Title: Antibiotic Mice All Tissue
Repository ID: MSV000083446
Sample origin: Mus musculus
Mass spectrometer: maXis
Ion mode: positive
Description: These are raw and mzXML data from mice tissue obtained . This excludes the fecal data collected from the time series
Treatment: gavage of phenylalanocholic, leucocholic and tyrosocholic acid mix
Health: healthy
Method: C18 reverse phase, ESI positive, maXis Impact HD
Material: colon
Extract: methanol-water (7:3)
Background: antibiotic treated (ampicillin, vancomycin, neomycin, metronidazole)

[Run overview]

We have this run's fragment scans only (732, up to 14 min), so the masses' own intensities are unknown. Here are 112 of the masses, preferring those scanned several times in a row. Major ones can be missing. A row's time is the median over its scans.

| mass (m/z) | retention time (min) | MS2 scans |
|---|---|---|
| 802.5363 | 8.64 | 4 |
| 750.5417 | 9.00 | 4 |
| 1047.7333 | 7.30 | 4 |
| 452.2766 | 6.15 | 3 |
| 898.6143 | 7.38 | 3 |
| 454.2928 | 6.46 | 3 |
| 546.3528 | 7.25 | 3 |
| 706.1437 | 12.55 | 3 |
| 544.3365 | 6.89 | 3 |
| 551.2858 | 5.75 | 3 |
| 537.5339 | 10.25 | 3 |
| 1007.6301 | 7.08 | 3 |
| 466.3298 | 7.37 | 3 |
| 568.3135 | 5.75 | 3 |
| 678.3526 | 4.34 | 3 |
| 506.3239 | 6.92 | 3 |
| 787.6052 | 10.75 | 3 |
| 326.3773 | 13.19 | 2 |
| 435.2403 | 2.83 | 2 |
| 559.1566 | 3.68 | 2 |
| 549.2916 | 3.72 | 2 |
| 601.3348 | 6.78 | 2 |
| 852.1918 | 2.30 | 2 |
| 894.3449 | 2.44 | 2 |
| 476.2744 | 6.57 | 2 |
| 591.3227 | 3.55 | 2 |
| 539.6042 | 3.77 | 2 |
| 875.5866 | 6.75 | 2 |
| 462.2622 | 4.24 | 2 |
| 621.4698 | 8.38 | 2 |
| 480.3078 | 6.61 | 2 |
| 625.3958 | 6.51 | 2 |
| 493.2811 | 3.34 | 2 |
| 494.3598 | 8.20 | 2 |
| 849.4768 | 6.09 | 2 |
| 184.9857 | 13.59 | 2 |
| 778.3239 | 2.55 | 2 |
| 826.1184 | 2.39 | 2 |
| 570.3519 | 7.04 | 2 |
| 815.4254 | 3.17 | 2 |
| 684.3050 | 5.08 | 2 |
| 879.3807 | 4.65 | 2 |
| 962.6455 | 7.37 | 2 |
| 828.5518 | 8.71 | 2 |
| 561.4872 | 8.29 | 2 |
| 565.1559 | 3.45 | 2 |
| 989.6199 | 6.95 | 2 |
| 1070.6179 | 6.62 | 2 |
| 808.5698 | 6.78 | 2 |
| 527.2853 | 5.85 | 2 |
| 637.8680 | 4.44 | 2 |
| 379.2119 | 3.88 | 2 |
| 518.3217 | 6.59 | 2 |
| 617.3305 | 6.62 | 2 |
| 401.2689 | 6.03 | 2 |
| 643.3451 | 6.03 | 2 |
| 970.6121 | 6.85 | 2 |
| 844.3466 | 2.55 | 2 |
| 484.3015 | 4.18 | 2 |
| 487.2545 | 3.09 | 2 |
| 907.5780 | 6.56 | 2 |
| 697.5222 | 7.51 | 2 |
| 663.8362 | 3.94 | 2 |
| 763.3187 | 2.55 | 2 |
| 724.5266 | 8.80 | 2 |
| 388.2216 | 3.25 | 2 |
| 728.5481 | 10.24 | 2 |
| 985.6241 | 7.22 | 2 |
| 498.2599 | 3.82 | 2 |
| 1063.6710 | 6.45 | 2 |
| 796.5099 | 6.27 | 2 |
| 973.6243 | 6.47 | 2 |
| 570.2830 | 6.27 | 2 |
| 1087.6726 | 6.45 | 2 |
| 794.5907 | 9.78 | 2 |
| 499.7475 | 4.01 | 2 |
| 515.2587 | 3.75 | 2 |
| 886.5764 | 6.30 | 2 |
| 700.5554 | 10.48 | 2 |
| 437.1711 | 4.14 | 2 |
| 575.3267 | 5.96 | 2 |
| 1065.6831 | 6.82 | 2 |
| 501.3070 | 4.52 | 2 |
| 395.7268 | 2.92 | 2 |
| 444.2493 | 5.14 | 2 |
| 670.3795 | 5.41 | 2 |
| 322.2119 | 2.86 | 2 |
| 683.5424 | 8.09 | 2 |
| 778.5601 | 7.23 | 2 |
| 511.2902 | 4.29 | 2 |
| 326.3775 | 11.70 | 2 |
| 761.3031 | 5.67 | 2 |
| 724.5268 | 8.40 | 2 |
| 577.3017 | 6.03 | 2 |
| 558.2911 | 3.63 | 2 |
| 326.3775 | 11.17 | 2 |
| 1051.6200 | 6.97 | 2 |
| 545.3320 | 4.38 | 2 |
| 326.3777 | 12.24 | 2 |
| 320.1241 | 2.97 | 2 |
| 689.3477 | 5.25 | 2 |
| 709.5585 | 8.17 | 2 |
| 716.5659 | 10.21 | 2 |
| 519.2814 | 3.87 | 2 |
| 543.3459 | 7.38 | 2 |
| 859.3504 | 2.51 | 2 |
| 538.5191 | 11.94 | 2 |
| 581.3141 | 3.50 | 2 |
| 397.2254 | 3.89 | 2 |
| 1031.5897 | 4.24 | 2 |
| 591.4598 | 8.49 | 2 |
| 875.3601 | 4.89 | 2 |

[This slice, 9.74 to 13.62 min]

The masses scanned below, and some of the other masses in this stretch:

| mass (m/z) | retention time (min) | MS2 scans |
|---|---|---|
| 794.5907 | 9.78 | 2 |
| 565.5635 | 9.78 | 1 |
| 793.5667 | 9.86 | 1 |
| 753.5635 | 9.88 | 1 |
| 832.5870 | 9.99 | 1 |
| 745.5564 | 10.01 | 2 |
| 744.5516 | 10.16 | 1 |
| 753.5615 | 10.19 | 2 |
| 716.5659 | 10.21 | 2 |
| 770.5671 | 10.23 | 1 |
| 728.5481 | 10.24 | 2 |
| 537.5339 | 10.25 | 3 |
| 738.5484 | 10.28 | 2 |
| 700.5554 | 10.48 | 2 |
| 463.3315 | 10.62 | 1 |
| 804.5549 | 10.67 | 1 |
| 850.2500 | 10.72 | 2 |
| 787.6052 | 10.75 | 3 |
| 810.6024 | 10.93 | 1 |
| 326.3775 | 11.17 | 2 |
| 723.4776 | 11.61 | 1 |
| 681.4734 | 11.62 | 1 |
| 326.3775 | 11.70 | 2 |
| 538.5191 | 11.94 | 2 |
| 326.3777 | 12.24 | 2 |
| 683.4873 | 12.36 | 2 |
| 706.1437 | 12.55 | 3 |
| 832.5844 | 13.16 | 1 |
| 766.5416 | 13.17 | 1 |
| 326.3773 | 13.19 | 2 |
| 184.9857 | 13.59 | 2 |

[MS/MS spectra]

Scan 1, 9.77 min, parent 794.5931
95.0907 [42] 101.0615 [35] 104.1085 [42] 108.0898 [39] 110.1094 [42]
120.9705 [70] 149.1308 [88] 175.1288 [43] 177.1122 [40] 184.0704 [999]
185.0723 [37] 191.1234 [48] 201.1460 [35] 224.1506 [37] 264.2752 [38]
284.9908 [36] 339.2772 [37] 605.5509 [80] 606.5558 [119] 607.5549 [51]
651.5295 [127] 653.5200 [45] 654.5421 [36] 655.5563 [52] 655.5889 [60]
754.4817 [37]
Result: Ion formula C42H85NO10P+; adduct and structure open. A better scan would help confirm this.

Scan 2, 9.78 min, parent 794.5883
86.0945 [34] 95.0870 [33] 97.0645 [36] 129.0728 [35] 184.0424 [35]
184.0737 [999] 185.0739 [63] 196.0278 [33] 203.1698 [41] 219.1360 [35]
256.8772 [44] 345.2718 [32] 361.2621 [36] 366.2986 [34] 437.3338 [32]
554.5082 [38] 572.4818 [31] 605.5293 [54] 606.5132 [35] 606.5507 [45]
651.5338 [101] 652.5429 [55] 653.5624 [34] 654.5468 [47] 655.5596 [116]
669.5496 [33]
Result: Tentatively the lipid PC 34:0;O2 (C42H84NO10P, [M+H]+).
Annotated peaks: 652.5429 C39H75NO4P+; 651.5338 C36H76O7P+; 605.5293 C35H74O5P+; 184.0737 C5H15NO4P+

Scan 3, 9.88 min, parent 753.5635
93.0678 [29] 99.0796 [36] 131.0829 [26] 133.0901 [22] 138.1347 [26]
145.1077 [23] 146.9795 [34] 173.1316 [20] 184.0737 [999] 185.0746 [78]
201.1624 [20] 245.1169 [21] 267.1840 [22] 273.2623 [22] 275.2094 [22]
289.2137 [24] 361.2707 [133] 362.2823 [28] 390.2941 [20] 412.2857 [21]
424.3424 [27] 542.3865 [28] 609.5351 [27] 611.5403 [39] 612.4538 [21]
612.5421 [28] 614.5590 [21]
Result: Ion formula probably C43H79NO7P+.

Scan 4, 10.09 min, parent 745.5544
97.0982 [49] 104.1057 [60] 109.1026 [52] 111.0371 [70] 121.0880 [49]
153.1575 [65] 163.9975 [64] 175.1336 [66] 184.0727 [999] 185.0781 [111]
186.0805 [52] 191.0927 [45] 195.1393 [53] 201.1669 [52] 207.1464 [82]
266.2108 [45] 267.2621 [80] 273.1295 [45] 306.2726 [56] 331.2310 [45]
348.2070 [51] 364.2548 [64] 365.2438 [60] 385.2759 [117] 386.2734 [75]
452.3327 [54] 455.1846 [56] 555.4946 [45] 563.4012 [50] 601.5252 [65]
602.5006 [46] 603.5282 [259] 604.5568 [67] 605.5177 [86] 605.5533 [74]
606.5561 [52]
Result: Ion formula probably C41H79NO8P+. What was isolated is the M+1 isotope of that ion.

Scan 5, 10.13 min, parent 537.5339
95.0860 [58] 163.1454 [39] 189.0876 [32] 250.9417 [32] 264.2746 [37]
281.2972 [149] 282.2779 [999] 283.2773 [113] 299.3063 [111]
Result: Ion formula C34H69N2O2+; adduct and structure open.

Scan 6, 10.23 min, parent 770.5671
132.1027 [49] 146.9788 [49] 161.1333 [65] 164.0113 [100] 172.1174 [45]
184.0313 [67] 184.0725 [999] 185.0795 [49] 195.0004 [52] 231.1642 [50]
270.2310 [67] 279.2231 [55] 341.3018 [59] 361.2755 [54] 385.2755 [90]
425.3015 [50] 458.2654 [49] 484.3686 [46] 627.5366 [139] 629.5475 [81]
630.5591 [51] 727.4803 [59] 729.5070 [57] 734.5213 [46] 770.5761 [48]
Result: Ion formula probably C43H81NO8P+. Class: Glycerophospholipids.
Annotated peaks: 770.5761 C43H81NO8P+ precursor; 630.5591 C37H77NO4P+; 627.5366 C41H71O4+; 458.2654 C23H41NO6P+; 425.3015 C21H46O6P+; 385.2755 C25H37O3+; 184.0725 C5H15NO4P+; 164.0113 C4H7NO4P+; 161.1333 C12H17+; 132.1027 C6H14NO2+

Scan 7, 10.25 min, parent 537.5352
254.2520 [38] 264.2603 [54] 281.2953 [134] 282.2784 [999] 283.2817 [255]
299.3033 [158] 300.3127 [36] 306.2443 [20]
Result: Ion C34H69N2O2+, likely [M+H]+ of C34H68N2O2; structure open. A better scan would help confirm this.
Annotated peaks: 282.2784 C18H36NO+; 281.2953 C18H37N2+
Ranked candidates for C34H68N2O2 [M+H]+: N-[2-(hexadecanoylamino)ethyl]hexadecanamide, CCCCCCCCCCCCCCCC(=O)NCCNC(=O)CCCCCCCCCCCCCCC 0.45; something else 0.55

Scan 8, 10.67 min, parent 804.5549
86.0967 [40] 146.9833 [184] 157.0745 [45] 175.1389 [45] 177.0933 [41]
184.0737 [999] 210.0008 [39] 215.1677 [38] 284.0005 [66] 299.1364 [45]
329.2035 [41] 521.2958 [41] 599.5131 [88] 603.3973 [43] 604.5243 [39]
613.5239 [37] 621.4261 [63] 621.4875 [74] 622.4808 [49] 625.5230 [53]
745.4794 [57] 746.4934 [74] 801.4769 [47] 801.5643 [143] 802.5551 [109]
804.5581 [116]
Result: Ion C46H79NO8P+, likely [M+H]+ of C46H78NO8P; structure open. Class: Glycerophospholipids.
Annotated peaks: 745.4794 C43H70O8P+ (loss of C3H9N); 621.4261 C36H62O6P+; 184.0737 C5H15NO4P+; 146.9833 C4H4O4P+; 86.0967 C5H12N+

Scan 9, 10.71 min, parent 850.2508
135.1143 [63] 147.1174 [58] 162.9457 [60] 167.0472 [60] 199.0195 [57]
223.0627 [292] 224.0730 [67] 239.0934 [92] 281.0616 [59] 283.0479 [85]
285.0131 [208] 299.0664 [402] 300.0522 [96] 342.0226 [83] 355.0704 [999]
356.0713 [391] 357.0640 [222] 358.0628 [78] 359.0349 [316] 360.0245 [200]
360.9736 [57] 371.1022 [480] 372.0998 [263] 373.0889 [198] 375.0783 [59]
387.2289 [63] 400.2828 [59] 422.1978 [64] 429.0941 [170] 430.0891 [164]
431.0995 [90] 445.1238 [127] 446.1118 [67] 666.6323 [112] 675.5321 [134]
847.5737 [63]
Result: Likely siloxane background ion. A better scan would help confirm this.

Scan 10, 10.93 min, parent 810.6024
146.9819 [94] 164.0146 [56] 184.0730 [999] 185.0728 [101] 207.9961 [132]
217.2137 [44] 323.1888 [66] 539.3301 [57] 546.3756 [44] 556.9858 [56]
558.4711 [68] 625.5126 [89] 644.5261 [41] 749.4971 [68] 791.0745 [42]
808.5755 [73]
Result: [M+H]+ of PC 38:4, C46H84NO8P. A better scan would help confirm this.
Annotated peaks: 644.5261 C40H70NO5+; 184.0730 C5H15NO4P+

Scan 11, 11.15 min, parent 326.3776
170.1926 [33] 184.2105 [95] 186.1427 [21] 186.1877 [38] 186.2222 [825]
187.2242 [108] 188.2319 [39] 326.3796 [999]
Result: Tentatively Didecyl-dimethylammonium, CCCCCCCCCC[N+](C)(C)CCCCCCCCCC or a related isomer (C22H48N, [M]+). Class: Organonitrogen compounds. A better scan would help confirm this.
Annotated peaks: 326.3796 C22H48N+ precursor; 186.2222 C12H28N+

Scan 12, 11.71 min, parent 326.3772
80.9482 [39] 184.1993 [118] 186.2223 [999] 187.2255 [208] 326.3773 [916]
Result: Tentatively Didecyl-dimethylammonium, CCCCCCCCCC[N+](C)(C)CCCCCCCCCC or a related isomer (C22H48N, [M]+). Class: Organonitrogen compounds.
Annotated peaks: 326.3773 C22H48N+ precursor; 186.2223 C12H28N+

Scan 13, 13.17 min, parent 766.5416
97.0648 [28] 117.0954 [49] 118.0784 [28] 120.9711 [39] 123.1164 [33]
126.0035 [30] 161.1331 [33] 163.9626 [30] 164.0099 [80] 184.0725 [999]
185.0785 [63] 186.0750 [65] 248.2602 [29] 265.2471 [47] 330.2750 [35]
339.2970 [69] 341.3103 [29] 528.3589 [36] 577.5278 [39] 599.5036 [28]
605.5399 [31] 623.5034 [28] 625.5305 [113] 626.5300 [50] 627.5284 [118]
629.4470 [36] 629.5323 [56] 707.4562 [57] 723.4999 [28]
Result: Ion formula probably C43H77NO8P+. Class: Glycerophospholipids. A better scan would help confirm this.
Annotated peaks: 626.5300 C37H73NO4P+; 625.5305 C38H74O4P+; 184.0725 C5H15NO4P+; 164.0099 C4H7NO4P+

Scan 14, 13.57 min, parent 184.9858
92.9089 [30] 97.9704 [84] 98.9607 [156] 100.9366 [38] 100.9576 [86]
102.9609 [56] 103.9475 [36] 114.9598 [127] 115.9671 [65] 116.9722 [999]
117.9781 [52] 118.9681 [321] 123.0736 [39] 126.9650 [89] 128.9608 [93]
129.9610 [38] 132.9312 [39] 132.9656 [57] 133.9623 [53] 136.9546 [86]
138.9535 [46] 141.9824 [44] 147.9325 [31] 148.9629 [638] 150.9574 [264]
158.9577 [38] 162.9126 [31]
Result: Likely inorganic or metal-containing ion.

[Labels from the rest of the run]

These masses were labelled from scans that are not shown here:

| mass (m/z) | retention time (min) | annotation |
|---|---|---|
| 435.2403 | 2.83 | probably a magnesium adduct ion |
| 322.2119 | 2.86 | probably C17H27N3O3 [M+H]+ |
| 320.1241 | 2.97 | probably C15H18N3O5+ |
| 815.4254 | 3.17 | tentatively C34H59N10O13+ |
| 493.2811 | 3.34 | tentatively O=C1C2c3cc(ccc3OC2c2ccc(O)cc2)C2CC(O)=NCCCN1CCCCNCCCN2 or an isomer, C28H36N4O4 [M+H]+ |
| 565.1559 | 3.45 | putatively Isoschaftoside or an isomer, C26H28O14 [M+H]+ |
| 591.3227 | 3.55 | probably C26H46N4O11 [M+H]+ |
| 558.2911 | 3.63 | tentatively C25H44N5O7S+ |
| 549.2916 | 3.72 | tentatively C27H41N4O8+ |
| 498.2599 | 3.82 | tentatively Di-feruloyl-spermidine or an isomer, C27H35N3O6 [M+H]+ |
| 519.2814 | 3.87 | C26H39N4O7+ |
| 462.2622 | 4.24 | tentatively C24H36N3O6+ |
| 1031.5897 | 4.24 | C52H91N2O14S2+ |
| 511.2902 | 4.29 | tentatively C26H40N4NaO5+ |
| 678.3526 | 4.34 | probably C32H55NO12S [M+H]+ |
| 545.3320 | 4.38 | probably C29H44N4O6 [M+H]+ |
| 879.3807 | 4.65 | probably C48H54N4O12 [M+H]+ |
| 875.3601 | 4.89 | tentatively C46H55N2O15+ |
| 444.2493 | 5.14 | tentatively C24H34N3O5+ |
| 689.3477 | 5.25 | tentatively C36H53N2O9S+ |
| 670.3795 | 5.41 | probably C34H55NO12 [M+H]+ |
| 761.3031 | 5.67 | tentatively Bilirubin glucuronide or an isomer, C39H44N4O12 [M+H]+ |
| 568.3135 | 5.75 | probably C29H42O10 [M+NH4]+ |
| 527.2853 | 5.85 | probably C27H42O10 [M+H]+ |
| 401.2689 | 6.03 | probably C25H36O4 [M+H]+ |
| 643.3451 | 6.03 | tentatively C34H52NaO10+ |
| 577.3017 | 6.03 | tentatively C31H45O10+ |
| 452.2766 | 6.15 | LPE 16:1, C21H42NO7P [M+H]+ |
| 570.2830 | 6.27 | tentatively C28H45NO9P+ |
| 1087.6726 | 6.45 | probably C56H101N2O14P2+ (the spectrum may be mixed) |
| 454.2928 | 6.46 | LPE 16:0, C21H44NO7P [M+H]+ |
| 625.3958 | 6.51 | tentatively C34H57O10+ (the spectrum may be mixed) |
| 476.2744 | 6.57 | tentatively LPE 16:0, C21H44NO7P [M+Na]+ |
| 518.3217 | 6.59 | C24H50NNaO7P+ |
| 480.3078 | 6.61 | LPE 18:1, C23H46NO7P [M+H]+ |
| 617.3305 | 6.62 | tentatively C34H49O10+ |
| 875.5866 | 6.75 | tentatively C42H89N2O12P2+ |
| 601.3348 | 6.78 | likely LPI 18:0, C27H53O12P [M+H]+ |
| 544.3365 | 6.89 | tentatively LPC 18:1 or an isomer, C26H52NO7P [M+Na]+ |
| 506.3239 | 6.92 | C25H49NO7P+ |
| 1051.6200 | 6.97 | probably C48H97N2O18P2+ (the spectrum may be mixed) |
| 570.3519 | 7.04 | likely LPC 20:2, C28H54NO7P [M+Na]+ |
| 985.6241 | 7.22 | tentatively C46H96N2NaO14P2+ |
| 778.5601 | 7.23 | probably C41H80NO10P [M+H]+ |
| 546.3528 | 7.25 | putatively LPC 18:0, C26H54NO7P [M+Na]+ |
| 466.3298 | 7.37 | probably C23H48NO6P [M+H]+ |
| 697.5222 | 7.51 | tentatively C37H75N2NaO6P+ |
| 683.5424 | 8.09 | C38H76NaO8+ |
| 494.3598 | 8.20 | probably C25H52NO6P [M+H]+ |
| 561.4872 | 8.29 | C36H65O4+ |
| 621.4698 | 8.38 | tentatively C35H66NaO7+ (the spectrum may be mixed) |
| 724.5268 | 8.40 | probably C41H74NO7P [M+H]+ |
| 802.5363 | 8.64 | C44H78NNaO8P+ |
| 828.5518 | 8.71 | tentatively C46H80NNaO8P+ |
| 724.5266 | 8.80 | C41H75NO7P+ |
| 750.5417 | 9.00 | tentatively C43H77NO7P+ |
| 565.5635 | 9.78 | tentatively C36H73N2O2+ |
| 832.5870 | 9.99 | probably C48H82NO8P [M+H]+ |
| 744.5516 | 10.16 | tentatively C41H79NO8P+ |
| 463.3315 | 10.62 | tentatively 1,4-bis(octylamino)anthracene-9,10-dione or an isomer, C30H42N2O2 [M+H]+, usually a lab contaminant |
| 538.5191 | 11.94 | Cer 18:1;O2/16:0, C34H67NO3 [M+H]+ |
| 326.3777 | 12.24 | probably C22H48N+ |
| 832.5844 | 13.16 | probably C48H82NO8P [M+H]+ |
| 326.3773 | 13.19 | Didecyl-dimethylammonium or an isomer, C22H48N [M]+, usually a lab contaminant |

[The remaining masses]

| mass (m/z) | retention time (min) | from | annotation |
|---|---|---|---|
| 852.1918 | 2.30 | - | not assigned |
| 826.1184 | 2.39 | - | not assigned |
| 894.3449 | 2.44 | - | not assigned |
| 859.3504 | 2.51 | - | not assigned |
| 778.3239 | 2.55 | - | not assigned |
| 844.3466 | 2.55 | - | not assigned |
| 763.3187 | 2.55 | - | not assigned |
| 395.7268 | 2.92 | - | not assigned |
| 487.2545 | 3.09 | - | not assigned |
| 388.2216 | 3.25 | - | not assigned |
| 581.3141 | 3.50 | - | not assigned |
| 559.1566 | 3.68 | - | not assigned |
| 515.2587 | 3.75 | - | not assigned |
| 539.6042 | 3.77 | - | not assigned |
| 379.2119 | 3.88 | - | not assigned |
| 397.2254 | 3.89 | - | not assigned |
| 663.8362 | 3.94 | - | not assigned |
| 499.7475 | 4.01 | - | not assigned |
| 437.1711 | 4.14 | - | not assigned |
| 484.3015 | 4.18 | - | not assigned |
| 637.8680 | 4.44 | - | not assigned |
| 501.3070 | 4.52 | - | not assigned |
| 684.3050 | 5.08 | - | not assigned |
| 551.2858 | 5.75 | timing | probably [M+H]+ of the molecule that gives 568.3135 (C29H42O10) |
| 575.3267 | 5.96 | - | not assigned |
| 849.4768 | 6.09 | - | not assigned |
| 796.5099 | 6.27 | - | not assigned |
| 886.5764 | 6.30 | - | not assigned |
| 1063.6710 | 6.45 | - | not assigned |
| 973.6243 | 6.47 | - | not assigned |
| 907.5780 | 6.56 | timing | probably [2M+H]+ of the molecule that gives 476.2744 (tentatively LPE 16:0) |
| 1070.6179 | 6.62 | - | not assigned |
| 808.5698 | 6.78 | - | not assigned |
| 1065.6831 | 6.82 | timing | probably [2M+Na]+ of the molecule that gives 544.3365 (tentatively LPC 18:1 or an isomer) |
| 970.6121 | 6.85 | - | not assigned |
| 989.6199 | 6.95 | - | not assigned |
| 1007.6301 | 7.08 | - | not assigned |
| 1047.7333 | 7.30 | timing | probably [2M+H]+ of the molecule that gives 546.3528 (putatively LPC 18:0) |
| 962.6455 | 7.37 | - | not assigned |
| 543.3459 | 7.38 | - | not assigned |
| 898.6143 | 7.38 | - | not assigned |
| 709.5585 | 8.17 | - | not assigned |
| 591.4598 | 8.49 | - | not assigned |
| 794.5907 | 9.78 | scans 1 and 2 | tentatively PC 34:0;O2, C42H84NO10P [M+H]+ |
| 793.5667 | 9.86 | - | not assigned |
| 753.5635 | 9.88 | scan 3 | perhaps an isotope peak of C43H79NO7P+ |
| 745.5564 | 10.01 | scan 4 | perhaps an isotope peak of C41H79NO8P+ |
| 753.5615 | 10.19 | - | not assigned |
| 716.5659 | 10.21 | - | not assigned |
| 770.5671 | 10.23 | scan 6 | tentatively C43H81NO8P+ |
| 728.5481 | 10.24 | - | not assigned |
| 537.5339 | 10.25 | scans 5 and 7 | probably C34H68N2O2 [M+H]+ |
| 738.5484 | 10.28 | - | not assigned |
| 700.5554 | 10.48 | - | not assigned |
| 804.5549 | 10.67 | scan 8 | probably C46H78NO8P [M+H]+ |
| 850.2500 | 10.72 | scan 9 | probably a siloxane background ion |
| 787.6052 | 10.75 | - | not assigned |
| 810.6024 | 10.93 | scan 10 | likely PC 38:4, C46H84NO8P [M+H]+ |
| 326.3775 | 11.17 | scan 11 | tentatively Didecyl-dimethylammonium or an isomer, C22H48N [M]+, usually a lab contaminant |
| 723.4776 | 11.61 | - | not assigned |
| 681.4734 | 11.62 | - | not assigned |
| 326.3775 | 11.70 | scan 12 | tentatively Didecyl-dimethylammonium or an isomer, C22H48N [M]+, usually a lab contaminant |
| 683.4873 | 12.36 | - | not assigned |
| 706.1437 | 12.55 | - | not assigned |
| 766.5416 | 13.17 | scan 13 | tentatively C43H77NO8P+ |
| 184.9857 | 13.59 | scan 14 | probably an inorganic or metal-containing ion |

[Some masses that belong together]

- At 5.75 min, 2 masses probably come from one molecule, C29H42O10: 568.3135 [M+NH4]+ and 551.2858 [M+H]+.
- At 6.57 min, 2 masses probably come from one molecule, tentatively LPE 16:0 (C21H44NO7P): 476.2744 [M+Na]+ and 907.5780 [2M+H]+.
- At 6.89 min, 2 masses probably come from one molecule, tentatively LPC 18:1 or an isomer (C26H52NO7P): 544.3365 [M+Na]+ and 1065.6831 [2M+Na]+.
- At 7.25 min, 2 masses probably come from one molecule, putatively LPC 18:0 (C26H54NO7P): 546.3528 [M+Na]+ and 1047.7333 [2M+H]+.